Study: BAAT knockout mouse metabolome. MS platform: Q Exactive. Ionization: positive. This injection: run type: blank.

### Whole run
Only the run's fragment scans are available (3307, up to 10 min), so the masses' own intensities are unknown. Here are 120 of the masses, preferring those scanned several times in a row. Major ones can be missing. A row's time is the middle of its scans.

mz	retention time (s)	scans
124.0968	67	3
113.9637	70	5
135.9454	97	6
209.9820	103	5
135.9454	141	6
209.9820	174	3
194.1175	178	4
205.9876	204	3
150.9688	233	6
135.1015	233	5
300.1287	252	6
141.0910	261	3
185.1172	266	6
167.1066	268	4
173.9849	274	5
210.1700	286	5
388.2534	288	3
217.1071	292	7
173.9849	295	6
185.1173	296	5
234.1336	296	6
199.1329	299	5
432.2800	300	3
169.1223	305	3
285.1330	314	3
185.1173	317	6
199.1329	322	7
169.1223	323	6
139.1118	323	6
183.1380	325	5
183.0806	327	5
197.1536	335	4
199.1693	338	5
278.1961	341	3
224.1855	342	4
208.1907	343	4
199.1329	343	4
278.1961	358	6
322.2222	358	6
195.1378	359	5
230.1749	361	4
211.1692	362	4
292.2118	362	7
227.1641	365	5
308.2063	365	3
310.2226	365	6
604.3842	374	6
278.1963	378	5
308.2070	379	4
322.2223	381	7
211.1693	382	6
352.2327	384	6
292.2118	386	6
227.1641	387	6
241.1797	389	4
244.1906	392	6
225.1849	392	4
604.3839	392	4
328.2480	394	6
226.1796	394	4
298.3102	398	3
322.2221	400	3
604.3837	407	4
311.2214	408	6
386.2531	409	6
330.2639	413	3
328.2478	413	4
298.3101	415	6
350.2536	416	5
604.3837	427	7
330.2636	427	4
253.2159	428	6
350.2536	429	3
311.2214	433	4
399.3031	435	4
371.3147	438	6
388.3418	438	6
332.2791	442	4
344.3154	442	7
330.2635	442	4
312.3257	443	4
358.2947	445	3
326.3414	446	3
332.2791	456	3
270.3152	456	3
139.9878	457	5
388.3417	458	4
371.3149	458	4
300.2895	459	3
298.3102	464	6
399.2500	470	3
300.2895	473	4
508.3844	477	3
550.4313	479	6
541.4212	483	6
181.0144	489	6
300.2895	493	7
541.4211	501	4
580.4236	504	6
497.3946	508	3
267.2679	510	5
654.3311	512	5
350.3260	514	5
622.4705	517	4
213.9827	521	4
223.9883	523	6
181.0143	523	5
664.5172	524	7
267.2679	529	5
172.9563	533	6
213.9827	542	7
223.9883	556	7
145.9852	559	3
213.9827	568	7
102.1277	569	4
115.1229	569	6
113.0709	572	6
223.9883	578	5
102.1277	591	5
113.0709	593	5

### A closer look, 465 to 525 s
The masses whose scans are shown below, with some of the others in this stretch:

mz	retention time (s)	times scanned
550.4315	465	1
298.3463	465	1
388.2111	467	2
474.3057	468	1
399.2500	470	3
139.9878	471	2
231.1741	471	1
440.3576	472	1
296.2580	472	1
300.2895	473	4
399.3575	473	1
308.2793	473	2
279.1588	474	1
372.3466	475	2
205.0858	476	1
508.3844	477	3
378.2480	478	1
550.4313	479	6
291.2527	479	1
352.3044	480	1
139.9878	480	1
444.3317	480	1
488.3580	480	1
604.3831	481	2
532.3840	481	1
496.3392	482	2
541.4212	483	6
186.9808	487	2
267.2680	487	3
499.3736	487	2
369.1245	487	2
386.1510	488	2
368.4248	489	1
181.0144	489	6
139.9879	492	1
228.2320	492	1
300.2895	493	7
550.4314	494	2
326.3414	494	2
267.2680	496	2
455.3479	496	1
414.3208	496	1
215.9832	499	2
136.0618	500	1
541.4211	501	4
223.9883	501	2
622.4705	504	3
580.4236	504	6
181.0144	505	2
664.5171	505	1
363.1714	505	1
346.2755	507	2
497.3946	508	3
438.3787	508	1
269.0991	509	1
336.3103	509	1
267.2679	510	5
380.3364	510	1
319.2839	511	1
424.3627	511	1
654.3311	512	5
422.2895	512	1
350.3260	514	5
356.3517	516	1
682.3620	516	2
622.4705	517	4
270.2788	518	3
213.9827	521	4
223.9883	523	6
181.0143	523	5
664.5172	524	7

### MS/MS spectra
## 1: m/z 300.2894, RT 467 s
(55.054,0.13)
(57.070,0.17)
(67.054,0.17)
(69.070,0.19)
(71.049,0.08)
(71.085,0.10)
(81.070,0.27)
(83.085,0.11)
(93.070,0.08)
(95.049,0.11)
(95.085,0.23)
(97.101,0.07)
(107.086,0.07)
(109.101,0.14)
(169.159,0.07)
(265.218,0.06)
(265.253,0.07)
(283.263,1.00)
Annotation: The ion is C18H38NO2+.
Peaks: 283.263: C18H35O2+ (NH3 lost); 265.253: C18H33O+ (H2O + NH3 lost); 169.159: C11H21O+; 109.101: C8H13+; 107.086: C8H11+; 97.101: C7H13+; 95.085: C7H11+; 95.049: C6H7O+; 93.070: C7H9+; 83.085: C6H11+; 81.070: C6H9+; 71.085: C5H11+; 71.049: C4H7O+; 69.070: C5H9+; 67.054: C5H7+; 57.070: C4H9+; 55.054: C4H7+

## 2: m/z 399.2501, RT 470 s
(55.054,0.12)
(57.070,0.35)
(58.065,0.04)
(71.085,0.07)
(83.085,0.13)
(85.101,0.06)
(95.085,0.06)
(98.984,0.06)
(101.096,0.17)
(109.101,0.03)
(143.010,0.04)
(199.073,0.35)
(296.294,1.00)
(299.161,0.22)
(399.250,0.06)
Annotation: Likely Tri(butoxyethyl)phosphate, CCCCOCCOP(=O)(OCCOCCCC)OCCOCCCC (C18H39O7P, [M+H]+).
Peaks: 399.250: C18H40O7P+ precursor; 299.161: C12H28O6P+ (*OP(=O)(OCCOCCCC)OCCOCCCC); 199.073: C6H16O5P+; 143.010: C2H8O5P+; 101.096: C6H13O+ (*CCOCCCC); 98.984: H4O4P+; 95.085: C7H11+; 85.101: C6H13+; 83.085: C6H11+; 71.085: C5H11+; 57.070: C4H9+ (*CCCC); 55.054: C4H7+
Possible structures for C18H39O7P [M+H]+ (probability): Tri(butoxyethyl)phosphate, CCCCOCCOP(=O)(OCCOCCCC)OCCOCCCC, p=0.80; tris[2-(2-methylpropoxy)ethyl] phosphate, CC(C)COCCOP(=O)(OCCOCC(C)C)OCCOCC(C)C, p=0.05; other, p=0.15

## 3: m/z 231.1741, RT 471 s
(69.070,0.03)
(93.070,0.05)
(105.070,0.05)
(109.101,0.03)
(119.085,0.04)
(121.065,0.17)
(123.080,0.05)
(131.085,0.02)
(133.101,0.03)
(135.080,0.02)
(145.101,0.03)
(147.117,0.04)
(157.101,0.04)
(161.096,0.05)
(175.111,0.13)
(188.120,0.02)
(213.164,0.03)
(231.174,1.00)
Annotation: The ion is C16H23O+.
Peaks: 231.174: C16H23O+ precursor; 213.164: C16H21+ (H2O lost); 188.120: C13H16O+•; 175.111: C12H15O+ (C4H8 lost); 161.096: C11H13O+ (C5H10 lost); 157.101: C12H13+ (C4H10O lost); 147.117: C11H15+ (C5H8O lost); 145.101: C11H13+ (C5H10O lost); 135.080: C9H11O+ (C7H12 lost); 133.101: C10H13+ (C6H10O lost); 131.085: C10H11+; 123.080: C8H11O+; 121.065: C8H9O+; 119.085: C9H11+; 109.101: C8H13+; 105.070: C8H9+; 93.070: C7H9+; 69.070: C5H9+

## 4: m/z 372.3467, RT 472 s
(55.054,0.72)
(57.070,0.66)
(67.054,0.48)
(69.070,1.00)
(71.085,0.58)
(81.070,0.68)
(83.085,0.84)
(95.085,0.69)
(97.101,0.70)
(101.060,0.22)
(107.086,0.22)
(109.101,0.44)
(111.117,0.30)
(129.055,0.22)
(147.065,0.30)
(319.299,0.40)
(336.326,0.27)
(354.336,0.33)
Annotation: The ion is C22H46NO3+.
Peaks: 354.336: C22H44NO2+ (H2O lost); 336.326: C22H42NO+ (2 H2O lost); 319.299: C22H39O+ (2 H2O + NH3 lost); 129.055: C6H9O3+; 111.117: C8H15+; 109.101: C8H13+; 107.086: C8H11+; 101.060: C5H9O2+; 97.101: C7H13+; 95.085: C7H11+; 83.085: C6H11+; 81.070: C6H9+; 71.085: C5H11+; 69.070: C5H9+; 67.054: C5H7+; 57.070: C4H9+; 55.054: C4H7+

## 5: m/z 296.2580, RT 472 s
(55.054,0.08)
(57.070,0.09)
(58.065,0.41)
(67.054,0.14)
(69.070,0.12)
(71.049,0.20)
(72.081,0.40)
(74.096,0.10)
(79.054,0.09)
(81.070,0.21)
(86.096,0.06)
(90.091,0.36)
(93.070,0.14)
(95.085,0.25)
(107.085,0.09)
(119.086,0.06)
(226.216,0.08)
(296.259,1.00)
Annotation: The ion is C18H34NO2+.
Peaks: 296.259: C18H34NO2+ precursor; 226.216: C14H28NO+ (C4H6O lost); 119.086: C9H11+; 107.085: C8H11+; 95.085: C7H11+; 93.070: C7H9+; 90.091: C4H12NO+; 86.096: C5H12N+; 81.070: C6H9+; 79.054: C6H7+; 74.096: C4H12N+; 72.081: C4H10N+; 71.049: C4H7O+; 69.070: C5H9+; 67.054: C5H7+; 58.065: C3H8N+; 57.070: C4H9+; 55.054: C4H7+

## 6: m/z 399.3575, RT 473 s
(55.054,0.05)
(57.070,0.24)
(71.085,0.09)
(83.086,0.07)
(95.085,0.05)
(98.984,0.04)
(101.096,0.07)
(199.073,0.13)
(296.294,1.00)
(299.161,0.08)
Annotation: Likely pendecamaine, CCCCCCCCCCCCCCCC(=O)NCCC[N+](C)(C)CC(=O)[O-] or a close isomer (C23H46N2O3, [M+H]+).
Peaks: 296.294: C19H38NO+; 101.096: C6H13O+; 95.085: C7H11+; 83.086: C6H11+; 71.085: C5H11+; 57.070: C4H9+; 55.054: C4H7+

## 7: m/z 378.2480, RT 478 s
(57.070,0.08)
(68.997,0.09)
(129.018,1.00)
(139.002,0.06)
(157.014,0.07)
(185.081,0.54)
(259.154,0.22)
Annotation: Level 2: Tributyl citrate | C18H32O7 | [M+NH4]+ | CCCCOC(=O)CC(O)(CC(=O)OCCCC)C(=O)OCCCC.
Peaks: 259.154: C13H23O5+; 185.081: C9H13O4+; 157.014: C6H5O5+; 129.018: C5H5O4+; 68.997: C3HO2+; 57.070: C4H9+ (*CCCC)

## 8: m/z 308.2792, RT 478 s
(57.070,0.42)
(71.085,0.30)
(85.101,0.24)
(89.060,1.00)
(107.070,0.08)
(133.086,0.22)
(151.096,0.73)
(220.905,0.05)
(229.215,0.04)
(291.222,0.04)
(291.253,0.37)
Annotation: C16H38NO4+; most likely C16H34O4 as [M+NH4]+. No structure assigned.
Peaks: 291.253: C16H35O4+ (NH3 lost); 151.096: C6H15O4+; 107.070: C4H11O3+; 85.101: C6H13+; 71.085: C5H11+; 57.070: C4H9+
Possible structures for C16H34O4 [M+NH4]+ (probability): 2-[2-(2-decoxyethoxy)ethoxy]ethanol, CCCCCCCCCCOCCOCCOCCO, p=0.49; 2-[2-[2-(8-methylnonoxy)ethoxy]ethoxy]ethanol, CC(C)CCCCCCCOCCOCCOCCO, p=0.14; 2-[2-[2-(3-methylnonoxy)ethoxy]ethoxy]ethanol, CCCCCCC(C)CCOCCOCCOCCO, p=0.06; 2-[2-[2-(7-methylnonoxy)ethoxy]ethoxy]ethanol, CCC(C)CCCCCCOCCOCCOCCO, p=0.04; other, p=0.27

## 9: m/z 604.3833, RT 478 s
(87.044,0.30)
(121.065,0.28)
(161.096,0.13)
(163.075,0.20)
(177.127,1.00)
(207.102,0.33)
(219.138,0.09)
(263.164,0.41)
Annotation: Cc1cc(CCC(=O)OCCOCCOCCOC(=O)CCc2cc(C)c(O)c(C(C)(C)C)c2)cc(C(C)(C)C)c1O or a close isomer (C34H50O8, [M+NH4]+).
Peaks: 263.164: C16H23O3+; 219.138: C14H19O2+; 207.102: C12H15O3+; 177.127: C12H17O+; 163.075: C10H11O2+; 161.096: C11H13O+; 121.065: C8H9O+; 87.044: C4H7O2+
Possible structures for C34H50O8 [M+NH4]+ (probability): Cc1cc(CCC(=O)OCCOCCOCCOC(=O)CCc2cc(C)c(O)c(C(C)(C)C)c2)cc(C(C)(C)C)c1O, p=0.42; other, p=0.58

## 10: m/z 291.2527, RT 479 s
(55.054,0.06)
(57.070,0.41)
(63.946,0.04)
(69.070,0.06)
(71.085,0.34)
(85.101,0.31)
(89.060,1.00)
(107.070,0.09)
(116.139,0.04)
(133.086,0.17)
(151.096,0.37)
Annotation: The ion is C16H35O4+.
Peaks: 151.096: C6H15O4+; 107.070: C4H11O3+; 85.101: C6H13+; 71.085: C5H11+; 69.070: C5H9+; 57.070: C4H9+; 55.054: C4H7+

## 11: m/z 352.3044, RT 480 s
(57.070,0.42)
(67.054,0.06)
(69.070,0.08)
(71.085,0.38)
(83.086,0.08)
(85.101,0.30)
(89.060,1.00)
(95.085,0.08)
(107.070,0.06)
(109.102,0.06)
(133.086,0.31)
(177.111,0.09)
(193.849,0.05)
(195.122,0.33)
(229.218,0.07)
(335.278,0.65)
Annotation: [M+NH4]+ of C18H38O5; a weak lead is 2-[2-[2-(2-decoxyethoxy)ethoxy]ethoxy]ethanol, CCCCCCCCCCOCCOCCOCCOCCO or something close to it. Likely class: Organooxygen compounds.
Peaks: 335.278: C18H39O5+ (NH3 lost); 195.122: C8H19O5+; 109.102: C8H13+; 107.070: C4H11O3+; 95.085: C7H11+; 85.101: C6H13+; 83.086: C6H11+; 71.085: C5H11+; 69.070: C5H9+; 67.054: C5H7+; 57.070: C4H9+

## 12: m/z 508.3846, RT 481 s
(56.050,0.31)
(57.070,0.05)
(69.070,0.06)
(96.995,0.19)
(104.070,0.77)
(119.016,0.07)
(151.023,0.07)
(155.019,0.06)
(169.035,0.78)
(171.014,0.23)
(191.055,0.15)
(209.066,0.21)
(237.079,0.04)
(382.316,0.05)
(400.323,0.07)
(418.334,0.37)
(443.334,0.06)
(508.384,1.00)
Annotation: By mass alone: 104.070 C4H10NO2+, 69.070 C5H9+, 57.070 C4H9+, 56.050 C3H6N+.

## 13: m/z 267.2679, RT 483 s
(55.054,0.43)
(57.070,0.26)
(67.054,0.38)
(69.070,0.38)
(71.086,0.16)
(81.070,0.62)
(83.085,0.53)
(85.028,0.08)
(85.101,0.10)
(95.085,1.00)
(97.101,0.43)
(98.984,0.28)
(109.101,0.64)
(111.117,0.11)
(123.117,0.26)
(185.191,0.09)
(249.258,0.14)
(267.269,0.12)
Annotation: Tentatively the lipid FOH 18:2 (C18H34O, [M+H]+).
Peaks: 267.269: C18H35O+ precursor; 249.258: C18H33+ (H2O lost); 185.191: C12H25O+ (C6H10 lost); 123.117: C9H15+; 111.117: C8H15+; 109.101: C8H13+; 97.101: C7H13+; 95.085: C7H11+; 85.101: C6H13+; 83.085: C6H11+; 81.070: C6H9+; 71.086: C5H11+; 69.070: C5H9+; 67.054: C5H7+; 57.070: C4H9+; 55.054: C4H7+

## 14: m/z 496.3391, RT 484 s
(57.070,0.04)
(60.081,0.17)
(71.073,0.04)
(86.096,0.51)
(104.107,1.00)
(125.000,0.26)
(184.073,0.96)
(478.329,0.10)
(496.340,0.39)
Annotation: Lipid: LPC 16:0 (C24H50NO7P, [M+H]+).
Peaks: 496.340: C24H51NO7P+ precursor; 478.329: C24H49NO6P+ (H2O lost); 184.073: C5H15NO4P+; 125.000: C2H6O4P+; 104.107: C5H14NO+; 86.096: C5H12N+; 60.081: C3H10N+

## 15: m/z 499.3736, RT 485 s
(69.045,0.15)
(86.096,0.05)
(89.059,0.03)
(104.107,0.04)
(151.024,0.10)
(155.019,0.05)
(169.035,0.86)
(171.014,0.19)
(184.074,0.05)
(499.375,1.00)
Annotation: By mass alone: 86.096 C5H12N+, 69.045 C3H5N2+.

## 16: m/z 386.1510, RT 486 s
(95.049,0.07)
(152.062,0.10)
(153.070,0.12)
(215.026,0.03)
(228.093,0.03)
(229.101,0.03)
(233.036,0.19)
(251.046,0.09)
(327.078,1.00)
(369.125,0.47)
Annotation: C21H25NO4P+; most likely C21H21O4P as [M+NH4]+. No structure assigned. Likely class: Organic phosphoric acids and derivatives.
Peaks: 369.125: C21H22O4P+ (NH3 lost); 327.078: C18H16O4P+ (C3H9N lost); 251.046: C12H12O4P+; 233.036: C12H10O3P+; 153.070: C12H9+; 95.049: C6H7O+
Possible structures for C21H21O4P [M+NH4]+ (probability): 2-Isopropylphenyl diphenyl phosphate, CC(C)c1ccccc1OP(=O)(Oc1ccccc1)Oc1ccccc1, p=0.18; diphenyl (4-propan-2-ylphenyl) phosphate, CC(C)c1ccc(OP(=O)(Oc2ccccc2)Oc2ccccc2)cc1, p=0.05; other, p=0.77

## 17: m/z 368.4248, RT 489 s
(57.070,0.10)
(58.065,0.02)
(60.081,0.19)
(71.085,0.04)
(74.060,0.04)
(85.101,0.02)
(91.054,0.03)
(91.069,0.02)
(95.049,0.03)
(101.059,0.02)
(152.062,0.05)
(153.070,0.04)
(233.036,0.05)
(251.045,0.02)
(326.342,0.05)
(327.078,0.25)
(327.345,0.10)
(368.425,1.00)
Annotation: The ion is C25H54N+. This scan alone may not settle the call.

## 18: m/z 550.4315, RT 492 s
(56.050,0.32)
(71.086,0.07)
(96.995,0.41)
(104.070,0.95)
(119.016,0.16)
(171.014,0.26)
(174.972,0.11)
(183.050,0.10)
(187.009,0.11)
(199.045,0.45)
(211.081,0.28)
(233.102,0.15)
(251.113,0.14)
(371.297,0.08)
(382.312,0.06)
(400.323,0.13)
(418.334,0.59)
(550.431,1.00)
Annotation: By mass alone: 104.070 C4H10NO2+, 71.086 C5H11+, 56.050 C3H6N+.

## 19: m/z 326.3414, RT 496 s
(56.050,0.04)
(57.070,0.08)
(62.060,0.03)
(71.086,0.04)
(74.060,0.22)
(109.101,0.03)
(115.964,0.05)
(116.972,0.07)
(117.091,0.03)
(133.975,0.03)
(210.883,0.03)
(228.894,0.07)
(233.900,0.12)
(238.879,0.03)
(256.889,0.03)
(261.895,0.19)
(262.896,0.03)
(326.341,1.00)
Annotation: C21H44NO+; most likely C21H43NO as [M+H]+. No structure assigned.

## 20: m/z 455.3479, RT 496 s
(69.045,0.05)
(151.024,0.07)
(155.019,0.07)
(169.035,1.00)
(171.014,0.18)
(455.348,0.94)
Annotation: The ion is C25H47N2O5+. This ion alone may not settle the call. Much of the strong signal is not assigned to this ion.

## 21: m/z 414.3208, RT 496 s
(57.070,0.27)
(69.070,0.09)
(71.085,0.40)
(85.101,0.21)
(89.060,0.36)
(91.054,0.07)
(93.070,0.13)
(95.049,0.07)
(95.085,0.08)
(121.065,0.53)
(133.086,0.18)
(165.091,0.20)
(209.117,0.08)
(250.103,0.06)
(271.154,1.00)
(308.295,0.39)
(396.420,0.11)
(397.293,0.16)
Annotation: The ion is C23H44NO5+.
Peaks: 397.293: C23H41O5+ (NH3 lost); 308.295: C20H38NO+; 271.154: C14H23O5+; 209.117: C12H17O3+; 165.091: C10H13O2+; 121.065: C8H9O+; 95.085: C7H11+; 95.049: C6H7O+; 93.070: C7H9+; 91.054: C7H7+; 85.101: C6H13+; 71.085: C5H11+; 69.070: C5H9+; 57.070: C4H9+

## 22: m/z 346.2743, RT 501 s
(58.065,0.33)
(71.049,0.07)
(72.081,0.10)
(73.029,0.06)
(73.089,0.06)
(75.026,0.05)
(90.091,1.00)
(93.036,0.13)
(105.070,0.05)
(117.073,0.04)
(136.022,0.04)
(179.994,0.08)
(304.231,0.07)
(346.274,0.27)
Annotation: Formula candidates: C22H36NO2+, score 0.73. Top candidate: [M+H]+ of C22H35NO2. Under C22H36NO2+: assigned ions: 105.070 C8H9+, 90.091 C4H12NO+, 73.029 C3H5O2+, 72.081 C4H10N+, 71.049 C4H7O+, 58.065 C3H8N+.

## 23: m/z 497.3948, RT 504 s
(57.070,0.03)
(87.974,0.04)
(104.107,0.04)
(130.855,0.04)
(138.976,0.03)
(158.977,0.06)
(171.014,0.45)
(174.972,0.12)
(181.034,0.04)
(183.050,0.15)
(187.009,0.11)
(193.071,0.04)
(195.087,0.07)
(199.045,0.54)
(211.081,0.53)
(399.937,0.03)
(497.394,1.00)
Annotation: By mass alone: 104.107 C5H14NO+, 57.070 C4H9+.

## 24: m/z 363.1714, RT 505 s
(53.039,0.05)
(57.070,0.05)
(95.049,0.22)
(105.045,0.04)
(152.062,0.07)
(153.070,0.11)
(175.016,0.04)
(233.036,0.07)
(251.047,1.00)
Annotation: Level 2: 2-Ethylhexyl diphenyl phosphate | C20H27O4P | [M+H]+ | c1ccccc1OP(=O)(OCC(CC)CCCC)Oc1ccccc1.
Peaks: 251.047: C12H12O4P+ (*OP(=O)(Oc1ccccc1)Oc1ccccc1); 233.036: C12H10O3P+ (*P(=O)(Oc1ccccc1)Oc1ccccc1); 175.016: C6H8O4P+; 153.070: C12H9+; 95.049: C6H7O+ (*Oc1ccccc1); 53.039: C4H5+

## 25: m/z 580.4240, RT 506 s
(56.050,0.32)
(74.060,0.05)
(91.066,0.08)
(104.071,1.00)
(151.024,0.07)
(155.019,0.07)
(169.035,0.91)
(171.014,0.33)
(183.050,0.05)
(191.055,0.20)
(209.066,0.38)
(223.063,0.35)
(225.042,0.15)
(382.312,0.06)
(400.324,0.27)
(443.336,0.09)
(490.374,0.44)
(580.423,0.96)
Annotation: By mass alone: 104.071 C4H10NO2+, 74.060 C3H8NO+, 56.050 C3H6N+.

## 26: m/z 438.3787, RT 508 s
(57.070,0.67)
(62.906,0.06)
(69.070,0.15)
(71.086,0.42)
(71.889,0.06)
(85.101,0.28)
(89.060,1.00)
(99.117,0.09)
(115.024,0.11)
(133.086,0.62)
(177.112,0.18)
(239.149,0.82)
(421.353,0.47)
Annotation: C23H52NO6+; most likely C23H48O6 as [M+NH4]+. No structure assigned.
Peaks: 421.353: C23H49O6+ (NH3 lost); 239.149: C10H23O6+; 99.117: C7H15+; 85.101: C6H13+; 71.086: C5H11+; 69.070: C5H9+; 57.070: C4H9+

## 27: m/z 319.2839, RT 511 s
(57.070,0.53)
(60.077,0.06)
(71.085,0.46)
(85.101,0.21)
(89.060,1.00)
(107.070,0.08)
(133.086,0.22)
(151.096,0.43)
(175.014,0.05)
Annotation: Neutral formula C18H38O4 ([M+H]+); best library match Triethylene Glycol Monododecyl Ether, SMILES C(CC)CCCCCCCCCOCCOCCOCCO. Branching and double-bond position are not determined by this spectrum.
Peaks: 151.096: C6H15O4+; 107.070: C4H11O3+; 85.101: C6H13+; 71.085: C5H11+; 57.070: C4H9+

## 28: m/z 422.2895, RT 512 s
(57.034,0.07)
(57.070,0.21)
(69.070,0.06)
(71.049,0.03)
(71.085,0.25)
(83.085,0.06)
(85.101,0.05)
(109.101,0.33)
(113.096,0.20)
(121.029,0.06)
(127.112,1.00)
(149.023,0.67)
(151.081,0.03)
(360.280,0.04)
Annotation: The ion is C24H40NO5+.
Peaks: 149.023: C8H5O3+; 127.112: C8H15O+; 121.029: C7H5O2+; 113.096: C7H13O+; 109.101: C8H13+; 85.101: C6H13+; 83.085: C6H11+; 71.085: C5H11+; 69.070: C5H9+; 57.070: C4H9+; 57.034: C3H5O+

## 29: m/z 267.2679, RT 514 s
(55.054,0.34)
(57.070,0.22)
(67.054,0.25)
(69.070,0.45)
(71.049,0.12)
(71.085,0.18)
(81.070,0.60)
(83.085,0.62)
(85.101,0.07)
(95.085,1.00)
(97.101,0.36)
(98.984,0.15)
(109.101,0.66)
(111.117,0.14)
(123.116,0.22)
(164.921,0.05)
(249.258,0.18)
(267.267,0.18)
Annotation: Tentatively the lipid FOH 18:2 (C18H34O, [M+H]+).
Peaks: 267.267: C18H35O+ precursor; 249.258: C18H33+ (H2O lost); 123.116: C9H15+; 111.117: C8H15+; 109.101: C8H13+; 97.101: C7H13+; 95.085: C7H11+; 85.101: C6H13+; 83.085: C6H11+; 81.070: C6H9+; 71.085: C5H11+; 71.049: C4H7O+; 69.070: C5H9+; 67.054: C5H7+; 57.070: C4H9+; 55.054: C4H7+

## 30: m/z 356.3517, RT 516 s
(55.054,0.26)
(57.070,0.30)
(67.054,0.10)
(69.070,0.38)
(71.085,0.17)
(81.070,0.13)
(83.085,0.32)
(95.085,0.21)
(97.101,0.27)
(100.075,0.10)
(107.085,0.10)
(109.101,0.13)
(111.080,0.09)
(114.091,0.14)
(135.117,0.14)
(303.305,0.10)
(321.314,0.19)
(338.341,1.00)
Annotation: The ion is C22H46NO2+. Likely class: Fatty Acyls.
Peaks: 338.341: C22H44NO+ (H2O lost); 321.314: C22H41O+ (H2O + NH3 lost); 303.305: C22H39+ (2 H2O + NH3 lost); 135.117: C10H15+; 114.091: C6H12NO+; 111.080: C7H11O+; 109.101: C8H13+; 107.085: C8H11+; 100.075: C5H10NO+; 97.101: C7H13+; 95.085: C7H11+; 83.085: C6H11+; 81.070: C6H9+; 71.085: C5H11+; 69.070: C5H9+; 67.054: C5H7+; 57.070: C4H9+; 55.054: C4H7+

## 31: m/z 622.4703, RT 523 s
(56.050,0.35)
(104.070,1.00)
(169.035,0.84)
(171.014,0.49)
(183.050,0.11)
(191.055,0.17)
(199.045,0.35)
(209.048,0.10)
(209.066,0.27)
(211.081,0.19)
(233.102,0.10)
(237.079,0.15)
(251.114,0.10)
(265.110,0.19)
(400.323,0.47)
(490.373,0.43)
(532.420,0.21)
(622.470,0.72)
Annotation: By mass alone: 104.070 C4H10NO2+, 56.050 C3H6N+.

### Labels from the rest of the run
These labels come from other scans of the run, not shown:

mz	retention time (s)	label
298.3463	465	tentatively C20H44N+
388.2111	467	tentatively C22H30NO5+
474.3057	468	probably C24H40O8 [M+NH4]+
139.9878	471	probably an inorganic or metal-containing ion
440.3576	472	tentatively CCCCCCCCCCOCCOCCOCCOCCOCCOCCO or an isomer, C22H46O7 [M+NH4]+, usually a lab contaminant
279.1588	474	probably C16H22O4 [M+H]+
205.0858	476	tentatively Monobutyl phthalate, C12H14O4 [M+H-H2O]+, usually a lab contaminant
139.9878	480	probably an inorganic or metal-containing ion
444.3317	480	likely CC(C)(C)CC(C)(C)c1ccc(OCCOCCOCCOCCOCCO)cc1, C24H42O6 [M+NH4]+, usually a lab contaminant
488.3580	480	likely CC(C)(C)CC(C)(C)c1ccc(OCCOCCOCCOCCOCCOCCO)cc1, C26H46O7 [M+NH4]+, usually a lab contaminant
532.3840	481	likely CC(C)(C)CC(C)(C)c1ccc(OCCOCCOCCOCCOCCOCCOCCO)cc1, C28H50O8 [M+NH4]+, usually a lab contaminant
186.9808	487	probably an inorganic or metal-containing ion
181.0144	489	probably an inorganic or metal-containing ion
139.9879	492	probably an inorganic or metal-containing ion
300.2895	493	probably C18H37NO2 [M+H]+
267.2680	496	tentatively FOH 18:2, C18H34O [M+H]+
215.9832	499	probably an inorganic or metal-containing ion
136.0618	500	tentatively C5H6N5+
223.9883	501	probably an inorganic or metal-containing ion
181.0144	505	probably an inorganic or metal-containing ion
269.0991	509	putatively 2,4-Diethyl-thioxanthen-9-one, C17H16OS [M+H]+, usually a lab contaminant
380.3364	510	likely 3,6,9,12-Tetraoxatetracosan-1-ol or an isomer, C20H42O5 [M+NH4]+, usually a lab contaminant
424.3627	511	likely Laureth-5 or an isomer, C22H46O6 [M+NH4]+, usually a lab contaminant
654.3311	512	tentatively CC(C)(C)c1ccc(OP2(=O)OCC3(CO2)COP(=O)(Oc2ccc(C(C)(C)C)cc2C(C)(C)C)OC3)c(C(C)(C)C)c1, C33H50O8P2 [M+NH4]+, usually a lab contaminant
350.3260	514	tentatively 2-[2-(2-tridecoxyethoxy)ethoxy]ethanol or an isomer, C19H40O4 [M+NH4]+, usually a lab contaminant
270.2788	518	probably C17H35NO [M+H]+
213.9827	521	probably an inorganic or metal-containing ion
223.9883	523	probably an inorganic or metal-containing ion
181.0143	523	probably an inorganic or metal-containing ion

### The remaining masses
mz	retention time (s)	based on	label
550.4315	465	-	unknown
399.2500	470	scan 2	likely Tri(butoxyethyl)phosphate, C18H39O7P [M+H]+, usually a lab contaminant
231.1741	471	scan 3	C16H23O+
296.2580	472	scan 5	C18H34NO2+
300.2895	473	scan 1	C18H38NO2+
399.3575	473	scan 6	likely pendecamaine or an isomer, C23H46N2O3 [M+H]+, usually a lab contaminant
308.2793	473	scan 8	probably C16H34O4 [M+NH4]+
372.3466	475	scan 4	C22H46NO3+
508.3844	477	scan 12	unknown
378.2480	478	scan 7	putatively Tributyl citrate, C18H32O7 [M+NH4]+, usually a lab contaminant
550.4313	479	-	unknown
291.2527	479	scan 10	C16H35O4+
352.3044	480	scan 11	tentatively 2-[2-[2-(2-decoxyethoxy)ethoxy]ethoxy]ethanol or an isomer, C18H38O5 [M+NH4]+, usually a lab contaminant
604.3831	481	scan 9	Cc1cc(CCC(=O)OCCOCCOCCOC(=O)CCc2cc(C)c(O)c(C(C)(C)C)c2)cc(C(C)(C)C)c1O or an isomer, C34H50O8 [M+NH4]+, usually a lab contaminant
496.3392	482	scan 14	LPC 16:0, C24H50NO7P [M+H]+
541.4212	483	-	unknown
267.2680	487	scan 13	tentatively FOH 18:2, C18H34O [M+H]+
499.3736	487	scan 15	unknown
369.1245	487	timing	probably [M+H]+ of the molecule that gives 386.1510 (C21H21O4P)
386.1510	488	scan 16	probably C21H21O4P [M+NH4]+
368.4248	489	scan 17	probably C25H54N+
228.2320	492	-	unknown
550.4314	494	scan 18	unknown
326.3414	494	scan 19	probably C21H43NO [M+H]+
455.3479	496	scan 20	probably C25H47N2O5+ (the spectrum may be mixed)
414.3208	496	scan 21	C23H44NO5+
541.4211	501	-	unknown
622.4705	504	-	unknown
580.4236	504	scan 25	unknown
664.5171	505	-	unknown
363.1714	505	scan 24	putatively 2-Ethylhexyl diphenyl phosphate, C20H27O4P [M+H]+, usually a lab contaminant
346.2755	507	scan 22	unknown
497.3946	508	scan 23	unknown
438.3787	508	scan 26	probably C23H48O6 [M+NH4]+
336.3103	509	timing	probably [M+NH4]+ of the molecule that gives 319.2839 (putatively Triethylene Glycol Monododecyl Ether or an isomer), usually a lab contaminant
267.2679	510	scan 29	tentatively FOH 18:2, C18H34O [M+H]+
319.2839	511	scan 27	putatively Triethylene Glycol Monododecyl Ether or an isomer, C18H38O4 [M+H]+, usually a lab contaminant
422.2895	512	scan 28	C24H40NO5+
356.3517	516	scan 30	C22H46NO2+
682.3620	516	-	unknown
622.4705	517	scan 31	unknown
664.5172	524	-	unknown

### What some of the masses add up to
- At 488 s, 2 masses probably come from one molecule, C21H21O4P: 386.1510 [M+NH4]+ and 369.1245 [M+H]+.
- At 511 s, 2 masses probably come from one molecule, putatively Triethylene Glycol Monododecyl Ether or an isomer (C18H38O4), usually a lab contaminant: 319.2839 [M+H]+ and 336.3103 [M+NH4]+.